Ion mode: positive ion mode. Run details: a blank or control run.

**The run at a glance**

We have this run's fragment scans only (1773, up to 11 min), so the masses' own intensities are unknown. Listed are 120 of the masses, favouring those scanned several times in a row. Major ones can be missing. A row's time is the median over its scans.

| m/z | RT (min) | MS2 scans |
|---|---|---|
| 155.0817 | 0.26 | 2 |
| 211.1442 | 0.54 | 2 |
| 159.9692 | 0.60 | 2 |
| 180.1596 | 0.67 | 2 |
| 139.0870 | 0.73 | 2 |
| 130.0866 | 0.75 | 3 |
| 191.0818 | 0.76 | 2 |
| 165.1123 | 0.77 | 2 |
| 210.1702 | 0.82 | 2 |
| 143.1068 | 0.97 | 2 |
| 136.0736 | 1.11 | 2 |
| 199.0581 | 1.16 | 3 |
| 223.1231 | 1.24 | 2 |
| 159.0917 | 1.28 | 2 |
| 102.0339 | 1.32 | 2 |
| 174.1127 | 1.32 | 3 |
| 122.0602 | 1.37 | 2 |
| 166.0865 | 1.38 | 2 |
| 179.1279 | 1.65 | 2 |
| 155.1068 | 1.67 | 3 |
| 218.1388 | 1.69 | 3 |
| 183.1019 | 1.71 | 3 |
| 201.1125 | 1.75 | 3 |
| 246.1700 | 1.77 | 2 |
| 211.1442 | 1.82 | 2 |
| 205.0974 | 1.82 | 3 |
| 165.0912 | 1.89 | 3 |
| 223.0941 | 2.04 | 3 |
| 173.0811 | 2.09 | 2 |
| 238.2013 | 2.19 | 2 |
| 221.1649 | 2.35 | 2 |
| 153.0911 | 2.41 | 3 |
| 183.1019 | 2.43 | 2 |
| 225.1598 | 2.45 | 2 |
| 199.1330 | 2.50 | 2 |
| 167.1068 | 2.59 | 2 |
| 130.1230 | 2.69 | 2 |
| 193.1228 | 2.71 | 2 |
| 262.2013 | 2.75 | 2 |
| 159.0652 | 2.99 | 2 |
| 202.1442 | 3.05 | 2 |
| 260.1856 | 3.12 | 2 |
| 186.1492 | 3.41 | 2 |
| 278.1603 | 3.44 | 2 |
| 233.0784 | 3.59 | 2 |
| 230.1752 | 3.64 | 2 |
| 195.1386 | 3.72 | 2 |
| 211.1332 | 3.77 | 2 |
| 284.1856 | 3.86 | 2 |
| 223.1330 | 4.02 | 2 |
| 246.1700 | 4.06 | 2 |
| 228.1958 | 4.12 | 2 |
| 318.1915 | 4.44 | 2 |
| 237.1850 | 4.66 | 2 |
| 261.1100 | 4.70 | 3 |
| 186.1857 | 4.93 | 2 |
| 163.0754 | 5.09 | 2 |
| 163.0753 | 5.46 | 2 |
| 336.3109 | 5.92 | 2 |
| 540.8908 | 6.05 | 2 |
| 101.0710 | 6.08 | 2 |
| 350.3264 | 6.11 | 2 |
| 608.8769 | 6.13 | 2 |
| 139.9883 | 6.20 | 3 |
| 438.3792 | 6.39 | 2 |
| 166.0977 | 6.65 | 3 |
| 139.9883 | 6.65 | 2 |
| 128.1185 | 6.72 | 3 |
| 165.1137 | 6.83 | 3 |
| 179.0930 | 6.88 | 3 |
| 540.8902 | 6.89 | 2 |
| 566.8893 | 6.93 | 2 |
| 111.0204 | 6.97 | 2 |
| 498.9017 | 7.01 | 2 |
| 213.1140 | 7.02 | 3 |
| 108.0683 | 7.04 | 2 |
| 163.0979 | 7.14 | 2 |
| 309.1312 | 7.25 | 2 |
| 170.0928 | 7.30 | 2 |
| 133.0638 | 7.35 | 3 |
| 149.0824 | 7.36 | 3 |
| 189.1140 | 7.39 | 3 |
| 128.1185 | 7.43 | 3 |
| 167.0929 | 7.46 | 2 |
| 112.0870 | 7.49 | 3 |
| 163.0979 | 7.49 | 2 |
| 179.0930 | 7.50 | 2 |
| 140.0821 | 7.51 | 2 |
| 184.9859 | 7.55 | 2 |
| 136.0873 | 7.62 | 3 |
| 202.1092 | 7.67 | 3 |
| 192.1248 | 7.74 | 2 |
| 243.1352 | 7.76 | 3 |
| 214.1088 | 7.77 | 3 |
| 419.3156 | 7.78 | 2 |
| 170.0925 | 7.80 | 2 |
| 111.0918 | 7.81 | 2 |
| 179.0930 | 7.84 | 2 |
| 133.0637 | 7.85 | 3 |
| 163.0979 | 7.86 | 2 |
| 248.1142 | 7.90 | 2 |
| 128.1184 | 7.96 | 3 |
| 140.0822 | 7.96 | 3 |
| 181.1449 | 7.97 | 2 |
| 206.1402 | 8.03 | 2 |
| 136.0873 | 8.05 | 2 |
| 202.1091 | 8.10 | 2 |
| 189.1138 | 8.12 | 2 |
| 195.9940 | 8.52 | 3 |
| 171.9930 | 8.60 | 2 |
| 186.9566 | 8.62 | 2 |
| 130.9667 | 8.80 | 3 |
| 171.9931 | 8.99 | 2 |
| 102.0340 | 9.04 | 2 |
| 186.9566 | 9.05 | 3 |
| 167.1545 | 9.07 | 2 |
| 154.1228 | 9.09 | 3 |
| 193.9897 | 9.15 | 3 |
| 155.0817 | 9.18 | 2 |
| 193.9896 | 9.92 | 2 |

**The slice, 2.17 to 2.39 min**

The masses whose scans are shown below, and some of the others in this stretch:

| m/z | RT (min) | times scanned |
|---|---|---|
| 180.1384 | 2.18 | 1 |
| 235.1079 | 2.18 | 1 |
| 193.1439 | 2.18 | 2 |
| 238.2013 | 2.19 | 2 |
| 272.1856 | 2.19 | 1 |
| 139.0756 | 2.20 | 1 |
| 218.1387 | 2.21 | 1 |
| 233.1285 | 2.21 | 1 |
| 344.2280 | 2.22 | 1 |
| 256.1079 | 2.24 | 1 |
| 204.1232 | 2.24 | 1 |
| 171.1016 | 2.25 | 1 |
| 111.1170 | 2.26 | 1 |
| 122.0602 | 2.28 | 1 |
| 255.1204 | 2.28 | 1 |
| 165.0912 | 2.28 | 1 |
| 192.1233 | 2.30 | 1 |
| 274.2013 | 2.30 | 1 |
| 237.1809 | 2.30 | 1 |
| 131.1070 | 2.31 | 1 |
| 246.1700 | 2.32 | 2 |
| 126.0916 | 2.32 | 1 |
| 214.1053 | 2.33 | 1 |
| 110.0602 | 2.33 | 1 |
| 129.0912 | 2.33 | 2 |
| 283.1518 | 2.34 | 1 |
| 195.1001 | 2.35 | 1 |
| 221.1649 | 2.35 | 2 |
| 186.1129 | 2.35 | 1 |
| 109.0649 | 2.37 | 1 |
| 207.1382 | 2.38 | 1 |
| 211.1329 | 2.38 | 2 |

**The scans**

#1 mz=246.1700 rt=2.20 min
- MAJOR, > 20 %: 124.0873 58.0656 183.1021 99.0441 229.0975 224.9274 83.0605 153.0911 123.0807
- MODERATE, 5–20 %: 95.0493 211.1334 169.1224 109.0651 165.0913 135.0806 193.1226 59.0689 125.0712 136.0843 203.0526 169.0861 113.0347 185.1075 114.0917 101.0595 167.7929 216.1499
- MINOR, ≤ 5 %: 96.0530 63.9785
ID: Ion formula probably C12H24NO4+.
Peak formulas, by exact mass:
- 211.1334 C12H19O3+ (loss of H2O + NH3)
- 193.1226 C12H17O2+ (loss of 2 H2O + NH3)
- 183.1021 C10H15O3+
- 169.1224 C10H17O2+ (loss of C2H7NO2)
- 169.0861 C9H13O3+
- 165.0913 C10H13O2+
- 153.0911 C9H13O2+
- 135.0806 C9H11O+
- 123.0807 C8H11O+
- 114.0917 C6H12NO+
- 109.0651 C7H9O+
- 101.0595 C5H9O2+
- 99.0441 C5H7O2+
- 95.0493 C6H7O+
- 58.0656 C3H8N+

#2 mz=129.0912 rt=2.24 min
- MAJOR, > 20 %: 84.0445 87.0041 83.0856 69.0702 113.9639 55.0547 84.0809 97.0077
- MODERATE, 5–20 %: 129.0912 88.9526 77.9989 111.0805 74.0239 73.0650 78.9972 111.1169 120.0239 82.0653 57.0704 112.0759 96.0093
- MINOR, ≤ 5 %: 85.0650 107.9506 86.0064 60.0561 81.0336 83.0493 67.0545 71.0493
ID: Mass differences fit CH2O2 to 83.0856, C2H4O2 to 69.0702. Small ions: 111.0805 C7H11O+, 84.0809 C5H10N+, 84.0445 C4H6NO+, 83.0856 C6H11+, 82.0653 C5H8N+, 73.0650 C4H9O+, 69.0702 C5H9+, 57.0704 C4H9+, 55.0547 C4H7+. Often a marker: 84.0809 (lysine or pipecolate immonium), 84.0445 (glutamate or glutamine fragment); isomers are possible. No formula scored well. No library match.

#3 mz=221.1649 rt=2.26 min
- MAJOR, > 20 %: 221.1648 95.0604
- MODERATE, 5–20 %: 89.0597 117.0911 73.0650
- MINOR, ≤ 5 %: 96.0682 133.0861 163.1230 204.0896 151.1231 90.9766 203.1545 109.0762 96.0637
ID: Ion formula probably C13H21N2O+.
Peak formulas, by exact mass:
- 221.1648 precursor
- 203.1545 C13H19N2+ (loss of H2O)
- 163.1230 C10H15N2+ (loss of C3H6O)
- 151.1231 C9H15N2+ (loss of C4H6O)
- 109.0762 C6H9N2+
- 95.0604 C5H7N2+
- 73.0650 C4H9O+

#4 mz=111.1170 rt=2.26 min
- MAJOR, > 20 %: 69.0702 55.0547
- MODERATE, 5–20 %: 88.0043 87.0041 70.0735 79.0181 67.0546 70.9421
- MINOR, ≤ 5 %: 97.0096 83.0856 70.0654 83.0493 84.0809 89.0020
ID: Ion formula C8H15+; adduct and structure open.
Peak formulas, by exact mass:
- 83.0856 C6H11+ (loss of C2H4)
- 69.0702 C5H9+ (loss of C3H6)
- 67.0546 C5H7+ (loss of C3H8)
- 55.0547 C4H7+ (loss of C4H8)

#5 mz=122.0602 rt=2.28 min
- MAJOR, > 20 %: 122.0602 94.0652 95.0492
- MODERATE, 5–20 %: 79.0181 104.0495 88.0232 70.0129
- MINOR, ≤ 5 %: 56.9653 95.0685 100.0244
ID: Ion formula C7H8NO+; adduct and structure open.
Peak formulas, by exact mass:
- 122.0602 precursor
- 104.0495 C7H6N+ (loss of H2O)
- 95.0492 C6H7O+ (loss of HCN)
- 94.0652 C6H8N+ (loss of CO)
- 79.0181 C5H3O+ (loss of C2H5N)

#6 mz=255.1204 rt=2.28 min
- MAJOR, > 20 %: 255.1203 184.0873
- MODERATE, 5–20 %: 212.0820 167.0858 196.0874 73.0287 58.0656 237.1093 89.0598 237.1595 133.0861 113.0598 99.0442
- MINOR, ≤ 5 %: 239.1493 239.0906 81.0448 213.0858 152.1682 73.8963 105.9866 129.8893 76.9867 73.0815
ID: Mass differences fit H2O to 237.1093. Small ions: 133.0861 C6H13O3+, 113.0598 C6H9O2+, 99.0442 C5H7O2+, 89.0598 C4H9O2+, 81.0448 C4H5N2+, 73.0287 C3H5O2+, 58.0656 C3H8N+. Often a marker: 133.0861 (polyethylene glycol unit), 89.0598 (polyethylene glycol unit); isomers are possible. No formula scored well. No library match.

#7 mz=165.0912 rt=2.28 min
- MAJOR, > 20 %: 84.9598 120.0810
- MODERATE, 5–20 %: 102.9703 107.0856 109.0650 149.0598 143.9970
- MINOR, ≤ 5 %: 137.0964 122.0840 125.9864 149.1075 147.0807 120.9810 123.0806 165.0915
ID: Small ions: 120.0810 C8H10N+, 109.0650 C7H9O+, 107.0856 C8H11+. Often a marker: 120.0810 (phenylalanine immonium); isomers are possible. No formula scored well. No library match.

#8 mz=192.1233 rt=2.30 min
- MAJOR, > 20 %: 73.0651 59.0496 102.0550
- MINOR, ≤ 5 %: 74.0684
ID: Ion formula probably C8H18NO4+. Class: Carboxylic acids and derivatives.
Peak formulas, by exact mass:
- 102.0550 C4H8NO2+ (loss of C4H10O2)
- 73.0651 C4H9O+
- 59.0496 C3H7O+

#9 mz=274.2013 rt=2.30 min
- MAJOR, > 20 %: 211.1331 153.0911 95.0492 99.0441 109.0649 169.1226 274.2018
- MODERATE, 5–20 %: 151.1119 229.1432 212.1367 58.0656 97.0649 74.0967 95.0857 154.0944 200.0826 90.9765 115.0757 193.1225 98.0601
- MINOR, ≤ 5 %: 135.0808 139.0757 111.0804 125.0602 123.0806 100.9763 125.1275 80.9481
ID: Likely formula C14H24O4 ([M+NH4]+, ion C14H28NO4+).
Peak formulas, by exact mass:
- 274.2018 precursor
- 229.1432 C12H21O4+ (loss of C2H7N)
- 211.1331 C12H19O3+
- 193.1225 C12H17O2+
- 169.1226 C10H17O2+
- 139.0757 C8H11O2+
- 135.0808 C9H11O+
- 115.0757 C6H11O2+
- 111.0804 C7H11O+
- 109.0649 C7H9O+
- 99.0441 C5H7O2+
- 97.0649 C6H9O+
- 95.0857 C7H11+
- 95.0492 C6H7O+

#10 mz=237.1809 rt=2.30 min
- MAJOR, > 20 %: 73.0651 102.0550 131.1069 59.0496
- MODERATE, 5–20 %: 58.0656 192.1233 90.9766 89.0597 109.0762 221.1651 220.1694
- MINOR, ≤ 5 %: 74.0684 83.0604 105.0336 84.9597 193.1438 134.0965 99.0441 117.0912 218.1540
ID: Likely formula C10H21NO4 ([M+NH4]+, ion C10H25N2O4+).
Peak formulas, by exact mass:
- 192.1233 C8H18NO4+ (loss of C2H7N)
- 131.1069 C7H15O2+
- 109.0762 C6H9N2+
- 105.0336 C7H5O+
- 102.0550 C4H8NO2+
- 89.0597 C4H9O2+
- 83.0604 C4H7N2+
- 73.0651 C4H9O+
- 59.0496 C3H7O+
- 58.0656 C3H8N+

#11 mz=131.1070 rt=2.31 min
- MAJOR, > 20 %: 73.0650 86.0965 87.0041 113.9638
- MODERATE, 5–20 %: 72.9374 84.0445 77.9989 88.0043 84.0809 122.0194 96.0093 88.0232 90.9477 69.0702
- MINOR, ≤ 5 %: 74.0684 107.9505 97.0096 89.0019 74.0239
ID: Small ions: 86.0965 C5H12N+, 84.0809 C5H10N+, 73.0650 C4H9O+, 69.0702 C5H9+. Often a marker: 86.0965 (leucine or isoleucine immonium); isomers are possible. No formula scored well. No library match.

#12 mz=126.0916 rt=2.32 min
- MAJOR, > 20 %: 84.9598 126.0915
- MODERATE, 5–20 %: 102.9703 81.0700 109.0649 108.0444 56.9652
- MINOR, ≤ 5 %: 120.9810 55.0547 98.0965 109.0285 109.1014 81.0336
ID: Ion formula C7H12NO+; adduct and structure open. Much of the strong signal is not assigned to this ion.

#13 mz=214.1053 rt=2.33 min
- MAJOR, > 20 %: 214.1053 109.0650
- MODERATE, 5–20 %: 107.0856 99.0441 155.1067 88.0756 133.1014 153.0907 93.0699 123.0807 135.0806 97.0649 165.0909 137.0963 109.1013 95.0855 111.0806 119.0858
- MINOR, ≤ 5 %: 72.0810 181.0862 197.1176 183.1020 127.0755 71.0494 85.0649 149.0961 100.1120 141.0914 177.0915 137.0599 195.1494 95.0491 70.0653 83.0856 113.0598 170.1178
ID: Ion formula probably C8H17NNaO4+. This ion alone may not settle the call.
Peak formulas, by exact mass:
- 214.1053 precursor
- 141.0914 C8H13O2+
- 137.0599 C8H9O2+
- 127.0755 C7H11O2+
- 123.0807 C8H11O+
- 113.0598 C6H9O2+
- 111.0806 C7H11O+
- 109.1013 C8H13+
- 109.0650 C7H9O+
- 107.0856 C8H11+
- 100.1120 C6H14N+
- 99.0441 C5H7O2+
- 97.0649 C6H9O+
- 95.0855 C7H11+
- 95.0491 C6H7O+
- 93.0699 C7H9+
- 88.0756 C4H10NO+
- 85.0649 C5H9O+
- 83.0856 C6H11+
- 72.0810 C4H10N+
- 71.0494 C4H7O+
- 70.0653 C4H8N+

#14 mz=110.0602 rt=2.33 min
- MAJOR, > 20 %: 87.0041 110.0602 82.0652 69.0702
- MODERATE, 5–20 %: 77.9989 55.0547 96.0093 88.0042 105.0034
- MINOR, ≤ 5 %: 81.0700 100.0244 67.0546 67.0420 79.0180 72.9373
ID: Likely formula C6H7NO ([M+H]+, ion C6H8NO+). Much of the strong signal is not assigned to this ion.

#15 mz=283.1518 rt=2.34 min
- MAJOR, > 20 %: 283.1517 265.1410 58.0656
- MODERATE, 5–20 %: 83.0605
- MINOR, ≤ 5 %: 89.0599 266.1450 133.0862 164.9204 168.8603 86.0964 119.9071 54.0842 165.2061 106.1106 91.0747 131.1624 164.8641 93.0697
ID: Ion formula probably C13H24NaO5+. A better scan would help confirm this.

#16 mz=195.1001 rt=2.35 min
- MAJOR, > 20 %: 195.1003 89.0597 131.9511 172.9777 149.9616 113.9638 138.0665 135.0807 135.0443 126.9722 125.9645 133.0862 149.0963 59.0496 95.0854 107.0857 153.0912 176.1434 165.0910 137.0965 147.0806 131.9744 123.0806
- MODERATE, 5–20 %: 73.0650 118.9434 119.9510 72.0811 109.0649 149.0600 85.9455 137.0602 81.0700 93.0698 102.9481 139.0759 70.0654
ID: Small ions: 149.0963 C10H13O+, 139.0759 C8H11O2+, 138.0665 C6H8N3O+, 137.0965 C9H13O+, 137.0602 C8H9O2+, 135.0807 C9H11O+, 133.0862 C6H13O3+, 123.0806 C8H11O+, 109.0649 C7H9O+, 107.0857 C8H11+, 95.0854 C7H11+, 93.0698 C7H9+, 89.0597 C4H9O2+, 81.0700 C6H9+, 73.0650 C4H9O+, 72.0811 C4H10N+, 70.0654 C4H8N+, 59.0496 C3H7O+. Often a marker: 133.0862 (polyethylene glycol unit), 89.0597 (polyethylene glycol unit), 70.0654 (proline immonium); isomers are possible. No formula scored well. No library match.

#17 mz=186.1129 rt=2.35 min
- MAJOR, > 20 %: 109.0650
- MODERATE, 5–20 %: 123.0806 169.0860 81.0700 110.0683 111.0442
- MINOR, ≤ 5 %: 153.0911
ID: Likely formula C9H12O3 ([M+NH4]+, ion C9H16NO3+).
Peak formulas, by exact mass:
- 169.0860 C9H13O3+ (loss of NH3)
- 123.0806 C8H11O+ (loss of CH5NO2)
- 111.0442 C6H7O2+ (loss of C3H9NO)
- 109.0650 C7H9O+ (loss of C2H7NO2)
- 81.0700 C6H9+
Structure candidates for C9H12O3 [M+NH4]+, most likely first:
- 3-methyl-2-(3-oxobutyl)-2H-furan-5-one, CC(=O)CCC1OC(=O)C=C1C: 8%
- 3,5-dimethyl-5-(2-oxopropyl)furan-2-one, CC(=O)CC1(C)C=C(C)C(=O)O1: 3%
- none of these: 89%

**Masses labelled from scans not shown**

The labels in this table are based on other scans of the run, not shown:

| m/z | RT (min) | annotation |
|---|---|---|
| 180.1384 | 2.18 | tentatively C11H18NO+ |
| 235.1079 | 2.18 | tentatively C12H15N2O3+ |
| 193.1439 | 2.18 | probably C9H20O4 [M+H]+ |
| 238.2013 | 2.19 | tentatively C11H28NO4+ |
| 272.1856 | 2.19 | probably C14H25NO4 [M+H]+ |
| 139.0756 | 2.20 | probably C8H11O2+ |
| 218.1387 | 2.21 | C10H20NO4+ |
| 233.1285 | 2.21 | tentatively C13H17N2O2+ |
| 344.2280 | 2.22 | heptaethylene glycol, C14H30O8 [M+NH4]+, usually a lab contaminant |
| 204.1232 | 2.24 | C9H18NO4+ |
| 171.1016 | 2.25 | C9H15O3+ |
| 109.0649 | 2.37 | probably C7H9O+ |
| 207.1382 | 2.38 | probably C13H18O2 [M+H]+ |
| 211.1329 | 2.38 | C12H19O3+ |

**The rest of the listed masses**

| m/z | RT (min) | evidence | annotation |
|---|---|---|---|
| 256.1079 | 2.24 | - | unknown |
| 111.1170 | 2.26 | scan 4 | C8H15+ |
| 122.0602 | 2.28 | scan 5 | C7H8NO+ |
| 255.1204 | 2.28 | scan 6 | unknown |
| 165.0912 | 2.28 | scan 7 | unknown |
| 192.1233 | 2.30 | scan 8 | tentatively C8H18NO4+ |
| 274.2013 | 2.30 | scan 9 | probably C14H24O4 [M+NH4]+ |
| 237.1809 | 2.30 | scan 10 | probably C10H21NO4 [M+NH4]+ |
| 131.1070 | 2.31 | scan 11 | unknown |
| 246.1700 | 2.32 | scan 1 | tentatively C12H24NO4+ |
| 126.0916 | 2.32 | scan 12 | probably C7H12NO+ (the spectrum may be mixed) |
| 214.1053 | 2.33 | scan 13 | tentatively C8H17NNaO4+ |
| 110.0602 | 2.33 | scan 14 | probably C6H7NO [M+H]+ (the spectrum may be mixed) |
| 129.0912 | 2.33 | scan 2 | unknown |
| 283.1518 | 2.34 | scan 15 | tentatively C13H24NaO5+ |
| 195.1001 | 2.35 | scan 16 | unknown |
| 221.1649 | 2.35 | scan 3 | tentatively C13H21N2O+ |
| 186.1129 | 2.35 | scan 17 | probably C9H12O3 [M+NH4]+ |